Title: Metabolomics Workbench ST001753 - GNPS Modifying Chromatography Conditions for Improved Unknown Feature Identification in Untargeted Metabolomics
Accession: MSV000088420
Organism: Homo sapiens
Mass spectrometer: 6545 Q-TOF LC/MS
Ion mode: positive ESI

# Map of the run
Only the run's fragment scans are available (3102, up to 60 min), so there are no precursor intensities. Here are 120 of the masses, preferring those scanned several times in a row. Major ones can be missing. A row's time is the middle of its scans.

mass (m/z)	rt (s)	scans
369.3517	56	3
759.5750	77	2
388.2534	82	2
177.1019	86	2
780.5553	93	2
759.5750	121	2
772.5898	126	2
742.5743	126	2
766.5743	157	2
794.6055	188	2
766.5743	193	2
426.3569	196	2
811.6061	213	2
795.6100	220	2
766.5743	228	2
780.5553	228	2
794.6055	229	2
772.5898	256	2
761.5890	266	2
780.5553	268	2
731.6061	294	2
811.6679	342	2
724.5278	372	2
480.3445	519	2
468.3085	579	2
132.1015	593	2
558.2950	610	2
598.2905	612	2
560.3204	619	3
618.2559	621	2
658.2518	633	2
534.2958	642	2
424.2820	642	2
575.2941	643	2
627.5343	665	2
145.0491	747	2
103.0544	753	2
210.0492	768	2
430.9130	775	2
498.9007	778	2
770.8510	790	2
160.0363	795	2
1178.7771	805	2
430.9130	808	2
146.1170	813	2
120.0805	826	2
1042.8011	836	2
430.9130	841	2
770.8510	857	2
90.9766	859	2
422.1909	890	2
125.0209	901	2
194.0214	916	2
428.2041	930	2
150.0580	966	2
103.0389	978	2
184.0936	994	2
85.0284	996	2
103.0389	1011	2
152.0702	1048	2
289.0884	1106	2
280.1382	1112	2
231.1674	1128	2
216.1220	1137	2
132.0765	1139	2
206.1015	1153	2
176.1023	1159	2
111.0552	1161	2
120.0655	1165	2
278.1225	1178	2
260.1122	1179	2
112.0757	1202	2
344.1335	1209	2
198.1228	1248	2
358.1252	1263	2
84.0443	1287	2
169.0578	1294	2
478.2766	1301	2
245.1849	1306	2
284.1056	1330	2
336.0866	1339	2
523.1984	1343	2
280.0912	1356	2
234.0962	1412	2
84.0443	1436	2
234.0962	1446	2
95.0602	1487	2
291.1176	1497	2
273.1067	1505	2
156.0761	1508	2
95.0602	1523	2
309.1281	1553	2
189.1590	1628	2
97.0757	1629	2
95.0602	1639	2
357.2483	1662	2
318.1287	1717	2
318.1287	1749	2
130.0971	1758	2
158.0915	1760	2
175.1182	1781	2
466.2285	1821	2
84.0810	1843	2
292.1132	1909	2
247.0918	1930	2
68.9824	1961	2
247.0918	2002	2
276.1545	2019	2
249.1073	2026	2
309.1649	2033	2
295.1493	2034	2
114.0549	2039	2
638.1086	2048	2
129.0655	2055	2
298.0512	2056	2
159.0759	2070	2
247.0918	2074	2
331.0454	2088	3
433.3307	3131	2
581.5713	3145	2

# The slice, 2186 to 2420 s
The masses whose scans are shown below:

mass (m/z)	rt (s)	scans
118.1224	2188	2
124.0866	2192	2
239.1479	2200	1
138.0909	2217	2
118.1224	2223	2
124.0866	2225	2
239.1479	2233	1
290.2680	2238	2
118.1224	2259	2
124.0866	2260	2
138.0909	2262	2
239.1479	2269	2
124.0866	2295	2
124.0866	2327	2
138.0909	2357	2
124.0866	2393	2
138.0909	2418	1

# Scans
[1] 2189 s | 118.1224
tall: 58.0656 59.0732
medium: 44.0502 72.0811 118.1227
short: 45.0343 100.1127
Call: [M+H]+ of C6H15NO, probably N,N-Diethylethanolamine, CCN(CC)CCO. Likely class: Organonitrogen compounds.
Peak formulas, by exact mass: 118.1227: C6H16NO+ precursor; 100.1127: C6H14N+ (loss of H2O); 72.0811: C4H10N+ (loss of C2H6O); 58.0656: C3H8N+ (loss of C3H8O); 45.0343: C2H5O+ (loss of C4H11N); 44.0502: C2H6N+ (loss of C4H10O)
Structure candidates for C6H15NO [M+H]+, most likely first: N,N-Diethylethanolamine, CCN(CC)CCO (0.80); something else (0.20)

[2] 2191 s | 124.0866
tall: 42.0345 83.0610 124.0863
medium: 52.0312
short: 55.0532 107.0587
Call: The ion is C6H10N3+.
Peak formulas, by exact mass: 124.0863: C6H10N3+ precursor; 83.0610: C4H7N2+ (loss of C2H3N); 55.0532: C4H7+ (loss of C2H3N3); 42.0345: C2H4N+ (loss of C4H6N2)

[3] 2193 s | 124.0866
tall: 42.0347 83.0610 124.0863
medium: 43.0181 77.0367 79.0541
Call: The ion is C6H10N3+.
Peak formulas, by exact mass: 124.0863: C6H10N3+ precursor; 83.0610: C4H7N2+ (loss of C2H3N); 42.0347: C2H4N+ (loss of C4H6N2)

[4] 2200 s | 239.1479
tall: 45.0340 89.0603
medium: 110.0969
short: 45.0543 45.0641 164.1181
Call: By mass alone: 110.0969 C7H12N+, 89.0603 C4H9O2+, 45.0340 C2H5O+. Tentative formulas, best first: C11H19N4O2+ 0.09.

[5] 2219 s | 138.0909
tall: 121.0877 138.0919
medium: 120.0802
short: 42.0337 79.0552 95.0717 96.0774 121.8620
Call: C8H12NO+; most likely C8H11NO as [M+H]+. No structure assigned.
Peak formulas, by exact mass: 138.0919: C8H12NO+ precursor; 120.0802: C8H10N+ (loss of H2O); 79.0552: C6H7+ (loss of C2H5NO); 42.0337: C2H4N+ (loss of C6H8O)
Structure candidates, most likely first: 2,4,6-Trimethylpyridine 1-oxide, Cc1cc(C)[n+]([O-])c(C)c1 as [M+H]+ (0.25); 1-hydroxy-2,4,5-trimethylpyridin-1-ium, Cc1cc(C)[n+](O)cc1C as [M]+ (0.13); 1-hydroxy-2,3,6-trimethylpyridin-1-ium, Cc1ccc(C)[n+](O)c1C as [M]+ (0.09); 1-hydroxy-2,3,4-trimethylpyridin-1-ium, Cc1cc[n+](O)c(C)c1C as [M]+ (0.07); 2,3,5-trimethyl-1-oxidopyridin-1-ium, Cc1cc(C)c(C)[n+]([O-])c1 as [M+H]+ (0.04); something else (0.42)

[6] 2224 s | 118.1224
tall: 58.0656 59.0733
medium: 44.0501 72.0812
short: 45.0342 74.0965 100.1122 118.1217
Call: [M+H]+ of C6H15NO, probably N,N-Diethylethanolamine, CCN(CC)CCO. Likely class: Organonitrogen compounds.
Peak formulas, by exact mass: 118.1217: C6H16NO+ precursor; 100.1122: C6H14N+ (loss of H2O); 74.0965: C4H12N+ (loss of C2H4O); 72.0812: C4H10N+ (loss of C2H6O); 58.0656: C3H8N+ (loss of C3H8O); 45.0342: C2H5O+ (loss of C4H11N); 44.0501: C2H6N+ (loss of C4H10O)
Structure candidates for C6H15NO [M+H]+, most likely first: N,N-Diethylethanolamine, CCN(CC)CCO (0.80); something else (0.20)

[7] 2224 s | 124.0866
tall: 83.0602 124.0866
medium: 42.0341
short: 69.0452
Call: The ion is C6H10N3+.
Peak formulas, by exact mass: 124.0866: C6H10N3+ precursor; 83.0602: C4H7N2+ (loss of C2H3N); 69.0452: C3H5N2+ (loss of C3H5N); 42.0341: C2H4N+ (loss of C4H6N2)

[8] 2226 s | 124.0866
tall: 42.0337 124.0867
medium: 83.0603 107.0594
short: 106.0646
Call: The ion is C6H10N3+.
Peak formulas, by exact mass: 124.0867: C6H10N3+ precursor; 107.0594: C6H7N2+ (loss of NH3); 83.0603: C4H7N2+ (loss of C2H3N); 42.0337: C2H4N+ (loss of C4H6N2)

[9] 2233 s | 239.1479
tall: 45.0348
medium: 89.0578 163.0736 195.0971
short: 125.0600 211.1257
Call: By mass alone: 45.0348 C2H5O+. Tentative formulas, best first: C10H23O6+ 0.16.

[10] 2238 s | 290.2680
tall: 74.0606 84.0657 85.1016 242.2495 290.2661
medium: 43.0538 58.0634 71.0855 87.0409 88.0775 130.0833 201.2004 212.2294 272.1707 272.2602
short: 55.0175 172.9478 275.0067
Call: C16H36NO3+; most likely C16H35NO3 as [M+H]+. No structure assigned.
Peak formulas, by exact mass: 290.2661: C16H36NO3+ precursor; 272.2602: C16H34NO2+ (loss of H2O); 242.2495: C15H32NO+ (loss of CH4O2); 85.1016: C6H13+; 74.0606: C3H8NO+; 71.0855: C5H11+; 55.0175: C3H3O+; 43.0538: C3H7+

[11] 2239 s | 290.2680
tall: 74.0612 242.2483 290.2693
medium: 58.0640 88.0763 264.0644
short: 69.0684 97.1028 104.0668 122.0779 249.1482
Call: The ion is C16H36NO3+.
Peak formulas, by exact mass: 290.2693: C16H36NO3+ precursor; 242.2483: C15H32NO+ (loss of CH4O2); 88.0763: C4H10NO+; 74.0612: C3H8NO+; 69.0684: C5H9+; 58.0640: C3H8N+
Structure candidates for C16H35NO3 [M+H]+, most likely first: N,N-bis(2-hydroxyethyl)dodecan-1-amine oxide, CCCCCCCCCCCC[N+]([O-])(CCO)CCO (0.32); something else (0.68)

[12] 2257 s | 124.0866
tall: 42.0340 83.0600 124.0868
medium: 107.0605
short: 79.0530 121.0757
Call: The ion is C6H10N3+.
Peak formulas, by exact mass: 124.0868: C6H10N3+ precursor; 107.0605: C6H7N2+ (loss of NH3); 83.0600: C4H7N2+ (loss of C2H3N); 42.0340: C2H4N+ (loss of C4H6N2)

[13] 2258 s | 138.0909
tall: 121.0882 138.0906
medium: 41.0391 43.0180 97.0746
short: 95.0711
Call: The ion is C8H12NO+.
Peak formulas, by exact mass: 138.0906: C8H12NO+ precursor; 43.0180: C2H3O+ (loss of C6H9N); 41.0391: C3H5+ (loss of C5H7NO)
Structure candidates, most likely first: 2,4,6-Trimethylpyridine 1-oxide, Cc1cc(C)[n+]([O-])c(C)c1 as [M+H]+ (0.17); 1-hydroxy-3,4,5-trimethylpyridin-1-ium, Cc1c[n+](O)cc(C)c1C as [M]+ (0.09); 1-hydroxy-2,3,4-trimethylpyridin-1-ium, Cc1cc[n+](O)c(C)c1C as [M]+ (0.09); 1-hydroxy-2,3,6-trimethylpyridin-1-ium, Cc1ccc(C)[n+](O)c1C as [M]+ (0.08); 2,4,5-trimethyl-1-oxidopyridin-1-ium, Cc1cc(C)[n+]([O-])cc1C as [M+H]+ (0.04); something else (0.53)

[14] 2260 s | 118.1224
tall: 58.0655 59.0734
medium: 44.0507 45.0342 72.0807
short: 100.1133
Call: [M+H]+ of C6H15NO, probably N,N-Diethylethanolamine, CCN(CC)CCO. Likely class: Organonitrogen compounds.
Peak formulas, by exact mass: 100.1133: C6H14N+ (loss of H2O); 72.0807: C4H10N+ (loss of C2H6O); 58.0655: C3H8N+ (loss of C3H8O); 45.0342: C2H5O+ (loss of C4H11N); 44.0507: C2H6N+ (loss of C4H10O)
Structure candidates for C6H15NO [M+H]+, most likely first: N,N-Diethylethanolamine, CCN(CC)CCO (0.80); something else (0.20)

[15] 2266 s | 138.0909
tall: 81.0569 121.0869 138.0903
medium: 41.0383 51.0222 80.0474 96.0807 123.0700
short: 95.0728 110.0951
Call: The ion is C8H12NO+.

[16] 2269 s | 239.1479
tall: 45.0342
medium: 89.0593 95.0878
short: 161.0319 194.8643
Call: [M+H]+ of C10H22O6; probably pentaethylene glycol, OCCOCCOCCOCCOCCO or a near isomer. Likely class: Organooxygen compounds.
Peak formulas, by exact mass: 89.0593: C4H9O2+; 45.0342: C2H5O+
Structure candidates for C10H22O6 [M+H]+, most likely first: pentaethylene glycol, OCCOCCOCCOCCOCCO (0.38); something else (0.62)

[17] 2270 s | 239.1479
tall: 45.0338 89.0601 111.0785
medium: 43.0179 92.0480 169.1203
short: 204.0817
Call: C10H23O6+; most likely C10H22O6 as [M+H]+. No structure assigned.
Peak formulas, by exact mass: 89.0601: C4H9O2+; 45.0338: C2H5O+; 43.0179: C2H3O+
Structure candidates for C10H22O6 [M+H]+, most likely first: pentaethylene glycol, OCCOCCOCCOCCOCCO (0.24); something else (0.76)

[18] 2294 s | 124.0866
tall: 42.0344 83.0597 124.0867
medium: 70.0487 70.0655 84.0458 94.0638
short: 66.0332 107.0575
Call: The ion is C6H10N3+.
Peak formulas, by exact mass: 124.0867: C6H10N3+ precursor; 83.0597: C4H7N2+ (loss of C2H3N); 70.0655: C4H8N+ (loss of C2H2N2); 66.0332: C4H4N+ (loss of C2H6N2); 42.0344: C2H4N+ (loss of C4H6N2)

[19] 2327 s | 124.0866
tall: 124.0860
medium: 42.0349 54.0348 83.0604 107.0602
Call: The ion is C6H10N3+.
Peak formulas, by exact mass: 124.0860: C6H10N3+ precursor; 107.0602: C6H7N2+ (loss of NH3); 83.0604: C4H7N2+ (loss of C2H3N); 54.0348: C3H4N+ (loss of C3H6N2); 42.0349: C2H4N+ (loss of C4H6N2)

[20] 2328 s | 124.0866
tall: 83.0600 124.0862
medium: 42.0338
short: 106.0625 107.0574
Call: The ion is C6H10N3+.
Peak formulas, by exact mass: 124.0862: C6H10N3+ precursor; 83.0600: C4H7N2+ (loss of C2H3N); 42.0338: C2H4N+ (loss of C4H6N2)

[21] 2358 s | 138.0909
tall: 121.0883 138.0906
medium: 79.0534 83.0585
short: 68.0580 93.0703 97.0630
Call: The ion is C8H12NO+.
Peak formulas, by exact mass: 138.0906: C8H12NO+ precursor; 93.0703: C7H9+ (loss of CH3NO); 79.0534: C6H7+ (loss of C2H5NO)
Structure candidates, most likely first: 1-hydroxy-3,4,5-trimethylpyridin-1-ium, Cc1c[n+](O)cc(C)c1C as [M]+ (0.12); 2,4,6-Trimethylpyridine 1-oxide, Cc1cc(C)[n+]([O-])c(C)c1 as [M+H]+ (0.10); 1-hydroxy-2,4,5-trimethylpyridin-1-ium, Cc1cc(C)[n+](O)cc1C as [M]+ (0.07); 1-hydroxy-2,3,6-trimethylpyridin-1-ium, Cc1ccc(C)[n+](O)c1C as [M]+ (0.07); something else (0.64)

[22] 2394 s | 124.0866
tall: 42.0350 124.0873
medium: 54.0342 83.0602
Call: [M+H]+ of C6H9N3, probably 3,3'-Iminobispropanenitrile, N#CCCNCCC#N.
Peak formulas, by exact mass: 124.0873: C6H10N3+ precursor; 83.0602: C4H7N2+ (loss of C2H3N); 54.0342: C3H4N+ (loss of C3H6N2); 42.0350: C2H4N+ (loss of C4H6N2)
Structure candidates for C6H9N3 [M+H]+, most likely first: 3,3'-Iminobispropanenitrile, N#CCCNCCC#N (0.71); 2,5-dimethylpyrimidin-4-amine, Cc1ncc(C)c(N)n1 (0.06); N-methyl-1-(5-methyl-1H-pyrazol-4-yl)methanimine, CN=Cc1cn[nH]c1C (0.05); something else (0.18)

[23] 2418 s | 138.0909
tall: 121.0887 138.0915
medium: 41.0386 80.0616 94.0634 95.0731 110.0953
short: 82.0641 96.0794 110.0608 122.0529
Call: The ion is C8H12NO+.
Peak formulas, by exact mass: 138.0915: C8H12NO+ precursor; 110.0953: C7H12N+ (loss of CO); 110.0608: C6H8NO+ (loss of C2H4); 41.0386: C3H5+ (loss of C5H7NO)
Structure candidates, most likely first: 2,4,6-Trimethylpyridine 1-oxide, Cc1cc(C)[n+]([O-])c(C)c1 as [M+H]+ (0.24); 1-hydroxy-2,4,5-trimethylpyridin-1-ium, Cc1cc(C)[n+](O)cc1C as [M]+ (0.13); 1-hydroxy-2,3,6-trimethylpyridin-1-ium, Cc1ccc(C)[n+](O)c1C as [M]+ (0.09); 1-hydroxy-2,3,4-trimethylpyridin-1-ium, Cc1cc[n+](O)c(C)c1C as [M]+ (0.07); 2,3,5-trimethyl-1-oxidopyridin-1-ium, Cc1cc(C)c(C)[n+]([O-])c1 as [M+H]+ (0.04); something else (0.43)

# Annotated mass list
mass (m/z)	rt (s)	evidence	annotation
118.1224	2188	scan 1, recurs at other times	likely N,N-Diethylethanolamine, C6H15NO [M+H]+, usually a lab contaminant (perhaps background, or a peak's tail)
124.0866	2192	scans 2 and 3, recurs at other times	C6H10N3+ (perhaps background, or a peak's tail)
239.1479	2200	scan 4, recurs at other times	no label (perhaps background, or a peak's tail)
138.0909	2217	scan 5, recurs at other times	probably C8H11NO [M+H]+ (perhaps background, or a peak's tail)
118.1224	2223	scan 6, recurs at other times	likely N,N-Diethylethanolamine, C6H15NO [M+H]+, usually a lab contaminant (perhaps background, or a peak's tail)
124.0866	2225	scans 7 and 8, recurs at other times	C6H10N3+ (perhaps background, or a peak's tail)
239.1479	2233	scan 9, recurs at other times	no label (perhaps background, or a peak's tail)
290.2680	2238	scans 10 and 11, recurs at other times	probably C16H35NO3 [M+H]+ (perhaps background, or a peak's tail)
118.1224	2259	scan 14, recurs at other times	likely N,N-Diethylethanolamine, C6H15NO [M+H]+, usually a lab contaminant (perhaps background, or a peak's tail)
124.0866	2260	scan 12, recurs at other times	C6H10N3+ (perhaps background, or a peak's tail)
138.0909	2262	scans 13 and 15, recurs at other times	C8H12NO+ (perhaps background, or a peak's tail)
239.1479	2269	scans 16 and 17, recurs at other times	likely pentaethylene glycol or an isomer, C10H22O6 [M+H]+, usually a lab contaminant (perhaps background, or a peak's tail)
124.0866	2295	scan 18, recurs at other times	C6H10N3+ (perhaps background, or a peak's tail)
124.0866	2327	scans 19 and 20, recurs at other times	C6H10N3+ (perhaps background, or a peak's tail)
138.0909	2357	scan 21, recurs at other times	C8H12NO+ (perhaps background, or a peak's tail)
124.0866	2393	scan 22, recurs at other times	likely 3,3'-Iminobispropanenitrile, C6H9N3 [M+H]+ (perhaps background, or a peak's tail)
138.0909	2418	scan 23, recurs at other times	C8H12NO+ (perhaps background, or a peak's tail)